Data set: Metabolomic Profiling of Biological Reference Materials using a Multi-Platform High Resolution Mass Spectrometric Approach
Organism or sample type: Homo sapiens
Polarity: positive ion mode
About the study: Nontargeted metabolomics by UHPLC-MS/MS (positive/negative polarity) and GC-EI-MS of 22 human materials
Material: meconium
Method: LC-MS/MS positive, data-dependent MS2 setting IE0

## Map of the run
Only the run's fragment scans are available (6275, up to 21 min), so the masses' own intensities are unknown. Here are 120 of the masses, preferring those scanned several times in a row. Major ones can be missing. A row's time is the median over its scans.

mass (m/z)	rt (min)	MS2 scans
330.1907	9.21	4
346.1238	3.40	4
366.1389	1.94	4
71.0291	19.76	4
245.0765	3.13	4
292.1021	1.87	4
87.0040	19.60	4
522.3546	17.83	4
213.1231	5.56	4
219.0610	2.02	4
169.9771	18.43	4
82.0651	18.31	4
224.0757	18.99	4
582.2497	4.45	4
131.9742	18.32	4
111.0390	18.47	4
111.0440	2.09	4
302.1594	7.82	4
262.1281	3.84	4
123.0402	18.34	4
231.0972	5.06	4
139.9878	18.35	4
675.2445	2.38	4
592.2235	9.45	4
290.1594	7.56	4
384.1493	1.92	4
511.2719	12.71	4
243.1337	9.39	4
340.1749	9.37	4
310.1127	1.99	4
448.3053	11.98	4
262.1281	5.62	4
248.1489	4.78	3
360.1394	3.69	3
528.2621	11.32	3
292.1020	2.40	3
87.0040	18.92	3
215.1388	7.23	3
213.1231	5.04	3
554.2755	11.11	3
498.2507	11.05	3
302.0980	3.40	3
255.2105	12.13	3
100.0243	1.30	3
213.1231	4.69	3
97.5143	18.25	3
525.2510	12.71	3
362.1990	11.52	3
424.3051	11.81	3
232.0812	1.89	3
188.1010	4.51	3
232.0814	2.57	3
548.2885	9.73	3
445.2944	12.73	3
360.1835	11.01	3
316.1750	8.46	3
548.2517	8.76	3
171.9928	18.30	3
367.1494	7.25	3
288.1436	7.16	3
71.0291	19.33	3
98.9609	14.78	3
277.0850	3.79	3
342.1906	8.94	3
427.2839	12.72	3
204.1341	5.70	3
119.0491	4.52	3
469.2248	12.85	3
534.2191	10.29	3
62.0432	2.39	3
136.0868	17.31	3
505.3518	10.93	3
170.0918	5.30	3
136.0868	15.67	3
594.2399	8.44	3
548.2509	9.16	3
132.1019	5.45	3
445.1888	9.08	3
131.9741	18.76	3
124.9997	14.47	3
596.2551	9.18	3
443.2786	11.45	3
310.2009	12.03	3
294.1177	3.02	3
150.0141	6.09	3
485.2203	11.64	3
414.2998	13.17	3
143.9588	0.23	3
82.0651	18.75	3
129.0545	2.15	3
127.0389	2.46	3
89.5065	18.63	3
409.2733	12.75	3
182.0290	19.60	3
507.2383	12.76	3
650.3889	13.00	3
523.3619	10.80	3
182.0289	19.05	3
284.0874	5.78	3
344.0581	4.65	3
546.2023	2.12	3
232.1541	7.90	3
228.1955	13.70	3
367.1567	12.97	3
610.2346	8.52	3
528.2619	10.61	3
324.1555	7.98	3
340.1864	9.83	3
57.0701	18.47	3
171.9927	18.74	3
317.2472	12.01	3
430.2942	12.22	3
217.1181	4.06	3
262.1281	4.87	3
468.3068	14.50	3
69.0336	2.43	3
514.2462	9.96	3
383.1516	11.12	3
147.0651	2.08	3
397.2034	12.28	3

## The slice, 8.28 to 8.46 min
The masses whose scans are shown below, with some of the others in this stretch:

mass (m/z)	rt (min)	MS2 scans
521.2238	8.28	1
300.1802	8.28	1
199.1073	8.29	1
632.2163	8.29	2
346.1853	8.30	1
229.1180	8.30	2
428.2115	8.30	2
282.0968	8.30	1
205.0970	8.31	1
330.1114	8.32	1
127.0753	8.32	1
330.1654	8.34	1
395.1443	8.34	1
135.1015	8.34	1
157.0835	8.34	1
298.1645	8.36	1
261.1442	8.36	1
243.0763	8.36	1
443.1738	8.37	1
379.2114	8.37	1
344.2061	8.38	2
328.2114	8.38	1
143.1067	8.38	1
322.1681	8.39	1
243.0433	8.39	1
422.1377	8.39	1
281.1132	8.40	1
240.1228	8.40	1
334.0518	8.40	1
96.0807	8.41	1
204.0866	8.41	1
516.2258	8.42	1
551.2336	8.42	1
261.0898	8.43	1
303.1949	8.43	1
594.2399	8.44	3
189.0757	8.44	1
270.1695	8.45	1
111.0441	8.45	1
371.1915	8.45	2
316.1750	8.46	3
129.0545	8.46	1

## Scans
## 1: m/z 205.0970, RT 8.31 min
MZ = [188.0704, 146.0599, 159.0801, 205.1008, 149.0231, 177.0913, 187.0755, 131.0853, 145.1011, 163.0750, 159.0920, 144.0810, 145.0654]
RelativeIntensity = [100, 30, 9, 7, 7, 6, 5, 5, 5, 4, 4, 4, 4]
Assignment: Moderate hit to Tryptophan, NC(Cc1c[nH]c2ccccc12)C(=O)O; C11H12N2O2 as [M+H]+. The formula is firmer than the structure. Ambiguous: O=C(O)CNCc1c[nH]c2ccccc12 fits too. Compound class: Organoheterocyclic compounds / Indoles and derivatives.
Peak assignments:
- 188.0704: C11H10NO2+ (loss of NH3)
- 159.0920: C10H11N2+ (loss of CH2O2)
- 146.0599: C9H8NO+ (loss of C2H5NO)
- 144.0810: C10H10N+ (loss of CH3NO2)

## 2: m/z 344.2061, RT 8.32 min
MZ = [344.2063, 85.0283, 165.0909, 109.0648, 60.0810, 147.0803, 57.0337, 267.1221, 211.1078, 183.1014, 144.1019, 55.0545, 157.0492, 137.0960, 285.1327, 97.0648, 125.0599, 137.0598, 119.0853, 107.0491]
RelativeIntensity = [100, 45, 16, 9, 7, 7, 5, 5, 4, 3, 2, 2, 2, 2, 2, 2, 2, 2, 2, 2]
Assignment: CAR 10:2;O2, C17H29NO6, [M+H]+; acylcarnitine by its class-specific fragments.
Peak assignments:
- 344.2063: C17H30NO6+ (precursor)
- 285.1327: C14H21O6+ (loss of C3H9N)
- 267.1221: C14H19O5+
- 183.1014: C10H15O3+
- 165.0909: C10H13O2+
- 157.0492: C7H9O4+
- 147.0803: C10H11O+
- 144.1019: C7H14NO2+
- 137.0960: C9H13O+
- 109.0648: C7H9O+
- 85.0283: C4H5O2+
- 60.0810: C3H10N+
- 57.0337: C3H5O+
- 55.0545: C4H7+

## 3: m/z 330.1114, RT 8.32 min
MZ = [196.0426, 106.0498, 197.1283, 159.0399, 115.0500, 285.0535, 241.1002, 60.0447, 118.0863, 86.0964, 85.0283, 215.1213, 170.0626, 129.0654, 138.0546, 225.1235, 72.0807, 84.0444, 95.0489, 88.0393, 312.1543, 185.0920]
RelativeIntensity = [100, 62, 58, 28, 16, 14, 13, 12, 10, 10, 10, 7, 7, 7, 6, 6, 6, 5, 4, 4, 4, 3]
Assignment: C13H20N3O5S+; most likely C13H19N3O5S as [M+H]+. No structure assigned.
Peak assignments:
- 285.0535: C11H13N2O5S+ (loss of C2H7N)
- 241.1002: C11H17N2O2S+ (loss of C2H3NO3)
- 225.1235: C11H17N2O3+
- 215.1213: C10H19N2OS+
- 197.1283: C10H17N2O2+
- 196.0426: C9H10NO2S+
- 170.0626: C8H12NOS+
- 159.0399: C5H7N2O4+
- 138.0546: C7H8NO2+
- 129.0654: C5H9N2O2+
- 118.0863: C5H12NO2+
- 115.0500: C4H7N2O2+
- 106.0498: C3H8NO3+
- 95.0489: C6H7O+
- 88.0393: C3H6NO2+
- 86.0964: C5H12N+
- 85.0283: C4H5O2+
- 84.0444: C4H6NO+
- 72.0807: C4H10N+
- 60.0447: C2H6NO+

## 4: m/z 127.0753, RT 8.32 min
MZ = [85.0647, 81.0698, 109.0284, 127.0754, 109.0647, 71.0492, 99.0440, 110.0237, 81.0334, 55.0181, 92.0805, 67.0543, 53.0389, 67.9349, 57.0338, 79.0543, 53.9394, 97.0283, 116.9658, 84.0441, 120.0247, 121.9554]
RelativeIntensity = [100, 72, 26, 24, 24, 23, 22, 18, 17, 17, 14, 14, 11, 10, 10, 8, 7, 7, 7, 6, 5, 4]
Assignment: Ion formula C7H11O2+; adduct and structure open.
Peak assignments:
- 127.0754: C7H11O2+ (precursor)
- 109.0647: C7H9O+ (loss of H2O)
- 99.0440: C5H7O2+ (loss of C2H4)
- 97.0283: C5H5O2+ (loss of C2H6)
- 85.0647: C5H9O+ (loss of C2H2O)
- 81.0698: C6H9+ (loss of CH2O2)
- 81.0334: C5H5O+ (loss of C2H6O)
- 79.0543: C6H7+ (loss of CH4O2)
- 71.0492: C4H7O+ (loss of C3H4O)
- 67.0543: C5H7+ (loss of C2H4O2)
- 57.0338: C3H5O+ (loss of C4H6O)
- 55.0181: C3H3O+ (loss of C4H8O)
- 53.0389: C4H5+ (loss of C3H6O2)

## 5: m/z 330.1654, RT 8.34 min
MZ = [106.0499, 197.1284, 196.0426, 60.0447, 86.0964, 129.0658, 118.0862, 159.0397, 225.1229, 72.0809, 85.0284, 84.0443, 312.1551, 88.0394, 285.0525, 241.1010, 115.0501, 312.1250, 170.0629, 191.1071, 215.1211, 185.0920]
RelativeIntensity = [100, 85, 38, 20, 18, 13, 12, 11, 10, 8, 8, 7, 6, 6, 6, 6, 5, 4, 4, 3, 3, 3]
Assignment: Ion formula C14H24N3O6+; adduct and structure open. Likely class: Carboxylic acids and derivatives.
Peak assignments:
- 312.1551: C14H22N3O5+ (loss of H2O)
- 225.1229: C11H17N2O3+
- 197.1284: C10H17N2O2+
- 159.0397: C5H7N2O4+
- 129.0658: C5H9N2O2+
- 118.0862: C5H12NO2+
- 115.0501: C4H7N2O2+
- 106.0499: C3H8NO3+
- 88.0394: C3H6NO2+
- 86.0964: C5H12N+
- 85.0284: C4H5O2+
- 84.0443: C4H6NO+
- 72.0809: C4H10N+
- 60.0447: C2H6NO+
Structure candidates, most likely first:
- Glu-Leu-Ser, CC(C)CC(NC(=O)C(N)CCC(=O)O)C(=O)NC(CO)C(=O)O as [M+H-H2O]+ (0.12)
- CC(C)CC(NC(=O)C1CCC(=O)N1)C(=O)NC(CO)C(=O)O as [M+H]+ (in silico) (0.07)
- Glu-Ile-Ser, CCC(C)C(NC(=O)C(N)CCC(=O)O)C(=O)NC(CO)C(=O)O as [M+H-H2O]+ (0.04)
- none of these (0.77)

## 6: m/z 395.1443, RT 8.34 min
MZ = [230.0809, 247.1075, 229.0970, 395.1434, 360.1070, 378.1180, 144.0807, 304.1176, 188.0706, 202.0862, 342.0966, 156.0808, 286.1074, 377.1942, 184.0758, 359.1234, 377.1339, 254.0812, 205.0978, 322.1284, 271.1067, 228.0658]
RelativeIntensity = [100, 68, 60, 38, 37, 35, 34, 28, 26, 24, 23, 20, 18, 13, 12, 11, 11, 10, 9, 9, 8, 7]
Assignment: Ion formula C18H23N2O8+; adduct and structure open.
Peak assignments:
- 395.1434: C18H23N2O8+ (precursor)
- 378.1180: C18H20NO8+ (loss of NH3)
- 377.1339: C18H21N2O7+ (loss of H2O)
- 360.1070: C18H18NO7+ (loss of H2O + NH3)
- 359.1234: C18H19N2O6+ (loss of 2 H2O)
- 342.0966: C18H16NO6+ (loss of 2 H2O + NH3)
- 322.1284: C16H20NO6+ (loss of C2H3NO2)
- 304.1176: C16H18NO5+ (loss of C2H5NO3)
- 286.1074: C16H16NO4+
- 271.1067: C15H15N2O3+
- 254.0812: C15H12NO3+
- 247.1075: C13H15N2O3+
- 230.0809: C13H12NO3+
- 229.0970: C13H13N2O2+
- 228.0658: C13H10NO3+
- 205.0978: C11H13N2O2+
- 202.0862: C12H12NO2+
- 188.0706: C11H10NO2+
- 184.0758: C12H10NO+
- 156.0808: C11H10N+
- 144.0807: C10H10N+

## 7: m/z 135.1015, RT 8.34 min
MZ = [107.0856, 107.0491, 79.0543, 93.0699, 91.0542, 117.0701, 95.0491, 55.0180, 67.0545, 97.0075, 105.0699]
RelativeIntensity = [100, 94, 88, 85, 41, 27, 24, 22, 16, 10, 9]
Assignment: Ion formula C6H15O3+; adduct and structure open.

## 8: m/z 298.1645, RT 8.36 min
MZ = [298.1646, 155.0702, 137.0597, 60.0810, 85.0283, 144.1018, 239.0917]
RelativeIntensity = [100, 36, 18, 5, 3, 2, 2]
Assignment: Ion formula C15H24NO5+; adduct and structure open.
Peak assignments:
- 298.1646: C15H24NO5+ (precursor)
- 239.0917: C12H15O5+ (loss of C3H9N)
- 155.0702: C8H11O3+
- 144.1018: C7H14NO2+
- 137.0597: C8H9O2+
- 85.0283: C4H5O2+
- 60.0810: C3H10N+

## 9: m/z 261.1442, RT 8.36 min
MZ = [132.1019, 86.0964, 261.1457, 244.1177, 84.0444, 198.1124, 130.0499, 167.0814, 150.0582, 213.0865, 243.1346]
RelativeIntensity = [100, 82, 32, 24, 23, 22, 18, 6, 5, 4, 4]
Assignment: C11H20N2O5, seen as [M+H]+. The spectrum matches gamma-Glutamylleucine, C(N)(CCC(=O)NC(CC(C)C)C(=O)O)C(=O)O (MSI level 2). Isomers are not excluded.
Peak assignments:
- 261.1457: C11H21N2O5+ (precursor)
- 244.1177: C11H18NO5+ (loss of NH3)
- 243.1346: C11H19N2O4+ (loss of H2O)
- 198.1124: C10H16NO3+ (loss of CH5NO2)
- 132.1019: C6H14NO2+
- 130.0499: C5H8NO3+
- 86.0964: C5H12N+
- 84.0444: C4H6NO+

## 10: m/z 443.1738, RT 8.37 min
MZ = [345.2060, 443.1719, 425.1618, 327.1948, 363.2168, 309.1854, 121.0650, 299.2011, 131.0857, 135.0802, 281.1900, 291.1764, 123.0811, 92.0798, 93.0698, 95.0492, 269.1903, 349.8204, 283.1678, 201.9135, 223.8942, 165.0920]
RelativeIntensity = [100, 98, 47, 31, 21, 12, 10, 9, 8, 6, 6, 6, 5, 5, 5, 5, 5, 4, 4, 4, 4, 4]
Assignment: Best ion formula, uncertain: C21H31O8S+. A better scan would help confirm this.
Peak assignments:
- 443.1719: C21H31O8S+ (precursor)
- 425.1618: C21H29O7S+ (loss of H2O)
- 363.2168: C21H31O5+ (loss of SO3)
- 345.2060: C21H29O4+ (loss of H2O4S)
- 299.2011: C20H27O2+
- 291.1764: C18H27OS+
- 281.1900: C20H25O+
- 269.1903: C19H25O+
- 135.0802: C9H11O+
- 131.0857: C10H11+
- 123.0811: C8H11O+
- 121.0650: C8H9O+
- 95.0492: C6H7O+
- 93.0698: C7H9+

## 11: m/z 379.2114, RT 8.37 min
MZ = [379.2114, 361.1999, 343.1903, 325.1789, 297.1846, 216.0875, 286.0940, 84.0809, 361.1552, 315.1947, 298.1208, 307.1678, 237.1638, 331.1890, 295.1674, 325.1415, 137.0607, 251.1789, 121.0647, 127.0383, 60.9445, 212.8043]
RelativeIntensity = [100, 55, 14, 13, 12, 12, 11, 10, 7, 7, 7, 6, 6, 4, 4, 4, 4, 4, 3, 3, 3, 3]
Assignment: Losses from the precursor: 2 H2O to 343.1903, 3 H2O to 325.1789, CH2O2 + H2O to 315.1947. By mass alone: 121.0647 C8H9O+, 84.0809 C5H10N+. Formula: undetermined. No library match.

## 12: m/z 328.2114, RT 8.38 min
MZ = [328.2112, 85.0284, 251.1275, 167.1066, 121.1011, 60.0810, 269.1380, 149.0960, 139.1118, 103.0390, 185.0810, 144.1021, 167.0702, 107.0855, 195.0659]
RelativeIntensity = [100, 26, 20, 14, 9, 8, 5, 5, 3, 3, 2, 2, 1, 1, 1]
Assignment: Level 3: CAR 10:2;O | C17H29NO5 | [M+H]+.
Peak assignments:
- 328.2112: C17H30NO5+ (precursor)
- 269.1380: C14H21O5+ (loss of C3H9N)
- 251.1275: C14H19O4+
- 185.0810: C9H13O4+
- 167.1066: C10H15O2+
- 167.0702: C9H11O3+
- 149.0960: C10H13O+
- 144.1021: C7H14NO2+
- 139.1118: C9H15O+
- 121.1011: C9H13+
- 103.0390: C4H7O3+
- 85.0284: C4H5O2+
- 60.0810: C3H10N+

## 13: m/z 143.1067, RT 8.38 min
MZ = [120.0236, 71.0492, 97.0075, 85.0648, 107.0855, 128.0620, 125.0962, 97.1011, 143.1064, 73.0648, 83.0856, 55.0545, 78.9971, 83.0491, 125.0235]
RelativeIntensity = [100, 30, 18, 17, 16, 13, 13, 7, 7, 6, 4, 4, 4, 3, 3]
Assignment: Ion formula C8H15O2+; adduct and structure open. A better scan would help confirm this.

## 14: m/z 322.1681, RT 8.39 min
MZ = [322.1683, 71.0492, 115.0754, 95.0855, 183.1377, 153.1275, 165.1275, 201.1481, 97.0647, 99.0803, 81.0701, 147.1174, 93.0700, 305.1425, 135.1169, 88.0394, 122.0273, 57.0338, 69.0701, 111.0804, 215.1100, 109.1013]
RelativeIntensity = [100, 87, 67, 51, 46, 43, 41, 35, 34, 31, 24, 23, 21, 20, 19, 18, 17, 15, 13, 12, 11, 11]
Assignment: C14H28NO5S+; most likely C14H27NO5S as [M+H]+. No structure assigned. Likely class: Carboxylic acids and derivatives.
Peak assignments:
- 322.1683: C14H28NO5S+ (precursor)
- 305.1425: C14H25O5S+ (loss of NH3)
- 215.1100: C11H19O2S+
- 201.1481: C11H21O3+
- 183.1377: C11H19O2+
- 165.1275: C11H17O+
- 153.1275: C10H17O+
- 147.1174: C11H15+
- 135.1169: C10H15+
- 122.0273: C3H8NO2S+
- 115.0754: C6H11O2+
- 111.0804: C7H11O+
- 109.1013: C8H13+
- 99.0803: C6H11O+
- 97.0647: C6H9O+
- 95.0855: C7H11+
- 93.0700: C7H9+
- 88.0394: C3H6NO2+
- 81.0701: C6H9+
- 71.0492: C4H7O+
- 69.0701: C5H9+
- 57.0338: C3H5O+

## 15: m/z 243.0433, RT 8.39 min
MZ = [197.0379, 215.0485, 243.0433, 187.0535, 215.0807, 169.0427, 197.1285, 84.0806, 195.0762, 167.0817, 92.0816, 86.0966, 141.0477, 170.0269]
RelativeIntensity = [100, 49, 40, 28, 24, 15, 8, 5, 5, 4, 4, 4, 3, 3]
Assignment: C9H11N2O4S+; most likely C9H10N2O4S as [M+H]+. No structure assigned.
Peak assignments:
- 243.0433: C9H11N2O4S+ (precursor)
- 215.0485: C8H11N2O3S+ (loss of CO)
- 197.0379: C8H9N2O2S+ (loss of CH2O2)
- 195.0762: C9H11N2O3+ (loss of OS)
- 187.0535: C7H11N2O2S+ (loss of C2O2)
- 169.0427: C7H9N2OS+ (loss of C2H2O3)
- 167.0817: C8H11N2O2+ (loss of CO2S)

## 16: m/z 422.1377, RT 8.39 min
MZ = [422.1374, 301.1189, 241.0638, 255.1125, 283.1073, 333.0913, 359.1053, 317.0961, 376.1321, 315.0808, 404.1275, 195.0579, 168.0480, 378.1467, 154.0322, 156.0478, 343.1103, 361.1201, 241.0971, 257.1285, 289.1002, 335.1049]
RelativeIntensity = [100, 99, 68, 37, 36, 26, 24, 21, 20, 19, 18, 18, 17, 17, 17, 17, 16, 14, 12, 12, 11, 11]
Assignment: C19H24N3O6S+; most likely C19H23N3O6S as [M+H]+. No structure assigned. Likely class: Carboxylic acids and derivatives.
Peak assignments:
- 422.1374: C19H24N3O6S+ (precursor)
- 404.1275: C19H22N3O5S+ (loss of H2O)
- 378.1467: C18H24N3O4S+ (loss of CO2)
- 376.1321: C18H22N3O4S+ (loss of CH2O2)
- 361.1201: C18H21N2O4S+ (loss of CH3NO2)
- 359.1053: C18H19N2O4S+ (loss of CH5NO2)
- 343.1103: C18H19N2O3S+ (loss of CH5NO3)
- 335.1049: C16H19N2O4S+ (loss of C3H5NO2)
- 333.0913: C16H17N2O4S+ (loss of C3H7NO2)
- 317.0961: C16H17N2O3S+
- 315.0808: C16H15N2O3S+
- 301.1189: C16H17N2O4+
- 289.1002: C15H17N2O2S+
- 283.1073: C16H15N2O3+
- 257.1285: C15H17N2O2+
- 255.1125: C15H15N2O2+
- 241.0971: C14H13N2O2+
- 195.0579: C9H11N2OS+
- 168.0480: C8H10NOS+
- 156.0478: C7H10NOS+
- 154.0322: C7H8NOS+

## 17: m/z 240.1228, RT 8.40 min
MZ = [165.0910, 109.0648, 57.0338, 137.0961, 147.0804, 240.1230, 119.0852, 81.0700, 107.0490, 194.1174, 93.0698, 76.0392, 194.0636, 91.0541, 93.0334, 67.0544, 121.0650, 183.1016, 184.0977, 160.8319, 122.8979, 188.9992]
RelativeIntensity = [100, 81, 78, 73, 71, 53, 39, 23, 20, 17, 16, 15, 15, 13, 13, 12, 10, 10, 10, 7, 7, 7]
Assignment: Ion formula C12H18NO4+; adduct and structure open.
Peak assignments:
- 240.1230: C12H18NO4+ (precursor)
- 194.1174: C11H16NO2+ (loss of CH2O2)
- 184.0977: C9H14NO3+ (loss of C3H4O)
- 183.1016: C10H15O3+ (loss of C2H3NO)
- 165.0910: C10H13O2+ (loss of C2H5NO2)
- 147.0804: C10H11O+ (loss of C2H7NO3)
- 137.0961: C9H13O+
- 121.0650: C8H9O+
- 119.0852: C9H11+
- 109.0648: C7H9O+
- 107.0490: C7H7O+
- 93.0698: C7H9+
- 93.0334: C6H5O+
- 91.0541: C7H7+
- 81.0700: C6H9+
- 76.0392: C2H6NO2+
- 67.0544: C5H7+
- 57.0338: C3H5O+

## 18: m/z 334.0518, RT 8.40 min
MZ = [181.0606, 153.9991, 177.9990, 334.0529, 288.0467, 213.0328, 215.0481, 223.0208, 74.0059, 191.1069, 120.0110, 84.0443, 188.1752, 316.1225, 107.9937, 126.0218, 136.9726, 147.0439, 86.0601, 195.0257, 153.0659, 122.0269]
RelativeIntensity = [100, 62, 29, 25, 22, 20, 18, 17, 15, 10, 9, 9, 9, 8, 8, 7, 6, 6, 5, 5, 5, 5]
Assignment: Best ion formula, uncertain: C11H16N3O5S2+.
Peak assignments:
- 334.0529: C11H16N3O5S2+ (precursor)
- 288.0467: C10H14N3O3S2+ (loss of CH2O2)
- 223.0208: C6H11N2O3S2+
- 215.0481: C8H11N2O3S+
- 213.0328: C8H9N2O3S+
- 195.0257: C5H11N2O2S2+
- 181.0606: C8H9N2O3+
- 177.9990: C5H8NO2S2+
- 153.9991: C3H8NO2S2+
- 153.0659: C7H9N2O2+
- 147.0439: C9H7O2+
- 136.9726: C3H5O2S2+
- 126.0218: C2H8NO3S+
- 122.0269: C3H8NO2S+
- 120.0110: C3H6NO2S+
- 107.9937: C2H6NS2+
- 86.0601: C4H8NO+
- 84.0443: C4H6NO+
- 74.0059: C2H4NS+

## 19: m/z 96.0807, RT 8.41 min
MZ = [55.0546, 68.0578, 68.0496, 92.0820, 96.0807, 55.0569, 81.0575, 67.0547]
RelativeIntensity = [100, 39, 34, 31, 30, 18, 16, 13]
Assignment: Ion formula C6H10N+; adduct and structure open.
Peak assignments:
- 96.0807: C6H10N+ (precursor)
- 68.0496: C4H6N+ (loss of C2H4)
- 67.0547: C5H7+ (loss of CH3N)
- 55.0546: C4H7+ (loss of C2H3N)

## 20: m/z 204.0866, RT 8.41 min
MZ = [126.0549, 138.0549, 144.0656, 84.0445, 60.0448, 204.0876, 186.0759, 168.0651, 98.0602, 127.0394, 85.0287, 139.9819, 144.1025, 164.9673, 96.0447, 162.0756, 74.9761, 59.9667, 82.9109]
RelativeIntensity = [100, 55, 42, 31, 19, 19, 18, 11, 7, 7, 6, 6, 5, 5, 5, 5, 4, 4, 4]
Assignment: [M+H-H2O]+, C8H15NO6, CC(=O)NC1C(O)OC(CO)C(O)C1O, N-acetylglucosamine [level 2] Alternative with the same formula: N-Acetyl-D-Mannosamine (CC(O)=NC(C=O)C(O)C(O)C(O)CO). Compound class: Organic oxygen compounds / Organooxygen compounds.
Peak assignments:
- 204.0876: C8H14NO5+ (precursor)
- 186.0759: C8H12NO4+ (loss of H2O)
- 168.0651: C8H10NO3+ (loss of 2 H2O)
- 162.0756: C6H12NO4+ (loss of C2H2O)
- 144.0656: C6H10NO3+ (loss of C2H4O2)
- 138.0549: C7H8NO2+
- 127.0394: C6H7O3+ (loss of C2H7NO2)
- 126.0549: C6H8NO2+ (loss of C2H6O3)
- 98.0602: C5H8NO+
- 96.0447: C5H6NO+
- 84.0445: C4H6NO+
- 60.0448: C2H6NO+

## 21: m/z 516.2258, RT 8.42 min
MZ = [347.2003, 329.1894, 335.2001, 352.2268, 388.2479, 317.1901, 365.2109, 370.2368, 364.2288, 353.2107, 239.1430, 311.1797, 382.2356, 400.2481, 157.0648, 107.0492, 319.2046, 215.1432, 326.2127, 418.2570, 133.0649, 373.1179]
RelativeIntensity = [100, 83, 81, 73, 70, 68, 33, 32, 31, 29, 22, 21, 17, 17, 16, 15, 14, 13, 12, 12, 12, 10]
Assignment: By mass alone: 107.0492 C7H7O+. Formula: undetermined. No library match.

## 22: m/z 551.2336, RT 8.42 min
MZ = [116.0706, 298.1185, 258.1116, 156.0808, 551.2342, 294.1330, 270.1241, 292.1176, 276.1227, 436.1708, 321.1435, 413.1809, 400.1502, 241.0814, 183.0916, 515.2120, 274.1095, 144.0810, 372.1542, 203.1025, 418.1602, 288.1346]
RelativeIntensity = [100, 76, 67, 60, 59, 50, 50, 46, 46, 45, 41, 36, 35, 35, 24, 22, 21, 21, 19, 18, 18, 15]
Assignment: Losses from the precursor: 2 H2O to 515.2120. By mass alone: 156.0808 C11H10N+, 144.0810 C10H10N+, 116.0706 C5H10NO2+. Ranked ion formulas (unconfirmed): C25H35N4O10+, score 0.09. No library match.

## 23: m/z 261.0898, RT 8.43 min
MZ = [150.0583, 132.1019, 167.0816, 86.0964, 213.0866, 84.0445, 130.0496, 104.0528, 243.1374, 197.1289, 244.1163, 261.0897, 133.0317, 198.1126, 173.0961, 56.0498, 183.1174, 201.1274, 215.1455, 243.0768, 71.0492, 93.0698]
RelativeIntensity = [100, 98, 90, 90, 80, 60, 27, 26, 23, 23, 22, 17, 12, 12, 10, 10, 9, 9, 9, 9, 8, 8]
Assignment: Formula C10H16N2O4S, ion [M+H]+. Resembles PyroGlu-Met (CSCCC(NC(=O)C1CCC(=O)N1)C(=O)O) but not peak for peak; possibly an isomer. Compound class: Organic acids and derivatives / Carboxylic acids and derivatives.
Peak assignments:
- 261.0897: C10H17N2O4S+ (precursor)
- 213.0866: C9H13N2O4+ (loss of CH4S)
- 198.1126: C10H16NO3+ (loss of HNOS)
- 167.0816: C8H11N2O2+ (loss of C2H6O2S)
- 150.0583: C5H12NO2S+
- 133.0317: C5H9O2S+
- 132.1019: C6H14NO2+
- 130.0496: C5H8NO3+
- 104.0528: C4H10NS+
- 86.0964: C5H12N+
- 84.0445: C4H6NO+

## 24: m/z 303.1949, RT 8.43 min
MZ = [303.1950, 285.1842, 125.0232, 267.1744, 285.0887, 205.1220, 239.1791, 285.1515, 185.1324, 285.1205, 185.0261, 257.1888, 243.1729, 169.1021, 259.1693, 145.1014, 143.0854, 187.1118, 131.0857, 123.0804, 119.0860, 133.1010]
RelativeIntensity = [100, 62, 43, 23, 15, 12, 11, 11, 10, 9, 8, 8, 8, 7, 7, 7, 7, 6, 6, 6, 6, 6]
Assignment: Ion formula C19H27O3+; adduct and structure open.
Peak assignments:
- 303.1950: C19H27O3+ (precursor)
- 285.1842: C19H25O2+ (loss of H2O)
- 267.1744: C19H23O+ (loss of 2 H2O)
- 259.1693: C17H23O2+ (loss of C2H4O)
- 257.1888: C18H25O+ (loss of CH2O2)
- 239.1791: C18H23+ (loss of CH2O2 + H2O)
- 205.1220: C13H17O2+ (loss of C6H10O)
- 187.1118: C13H15O+
- 185.1324: C14H17+
- 169.1021: C13H13+
- 145.1014: C11H13+
- 143.0854: C11H11+
- 133.1010: C10H13+
- 131.0857: C10H11+
- 125.0232: C6H5O3+
- 123.0804: C8H11O+
- 119.0860: C9H11+

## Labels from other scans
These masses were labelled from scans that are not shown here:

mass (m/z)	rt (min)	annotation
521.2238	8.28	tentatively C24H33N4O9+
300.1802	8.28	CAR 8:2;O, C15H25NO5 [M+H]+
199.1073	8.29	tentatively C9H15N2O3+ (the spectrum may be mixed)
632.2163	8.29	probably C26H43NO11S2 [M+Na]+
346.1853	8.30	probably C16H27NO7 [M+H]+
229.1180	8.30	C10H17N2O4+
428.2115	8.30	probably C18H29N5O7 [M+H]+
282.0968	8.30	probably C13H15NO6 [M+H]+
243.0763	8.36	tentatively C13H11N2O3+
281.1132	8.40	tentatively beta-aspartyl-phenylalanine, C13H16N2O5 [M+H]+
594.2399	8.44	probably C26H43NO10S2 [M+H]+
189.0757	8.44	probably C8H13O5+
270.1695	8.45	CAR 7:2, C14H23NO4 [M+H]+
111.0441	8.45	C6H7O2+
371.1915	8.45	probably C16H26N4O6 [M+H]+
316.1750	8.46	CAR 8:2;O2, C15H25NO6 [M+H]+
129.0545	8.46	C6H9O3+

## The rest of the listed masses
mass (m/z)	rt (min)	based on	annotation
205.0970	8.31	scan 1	tentatively Tryptophan or an isomer, C11H12N2O2 [M+H]+
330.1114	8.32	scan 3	probably C13H19N3O5S [M+H]+
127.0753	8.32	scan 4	C7H11O2+
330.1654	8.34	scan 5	C14H24N3O6+
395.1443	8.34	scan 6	C18H23N2O8+
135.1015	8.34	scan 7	probably C6H15O3+
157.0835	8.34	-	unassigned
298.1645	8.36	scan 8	C15H24NO5+
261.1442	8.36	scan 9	putatively gamma-Glutamylleucine or an isomer, C11H20N2O5 [M+H]+
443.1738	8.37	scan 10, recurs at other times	tentatively C21H31O8S+ (perhaps background, or a peak's tail)
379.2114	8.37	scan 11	unassigned
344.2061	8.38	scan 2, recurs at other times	CAR 10:2;O2, C17H29NO6 [M+H]+ (perhaps background, or a peak's tail)
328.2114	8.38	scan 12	CAR 10:2;O, C17H29NO5 [M+H]+
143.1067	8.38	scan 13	probably C8H15O2+
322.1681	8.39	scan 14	probably C14H27NO5S [M+H]+
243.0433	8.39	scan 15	probably C9H10N2O4S [M+H]+
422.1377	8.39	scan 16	probably C19H23N3O6S [M+H]+
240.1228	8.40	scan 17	C12H18NO4+
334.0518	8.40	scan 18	tentatively C11H16N3O5S2+
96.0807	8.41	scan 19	C6H10N+
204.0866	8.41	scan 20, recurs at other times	putatively N-acetylglucosamine or an isomer, C8H15NO6 [M+H-H2O]+ (perhaps background, or a peak's tail)
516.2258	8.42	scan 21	unassigned
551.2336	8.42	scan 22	unassigned
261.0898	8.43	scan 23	tentatively PyroGlu-Met or an isomer, C10H16N2O4S [M+H]+
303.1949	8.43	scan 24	C19H27O3+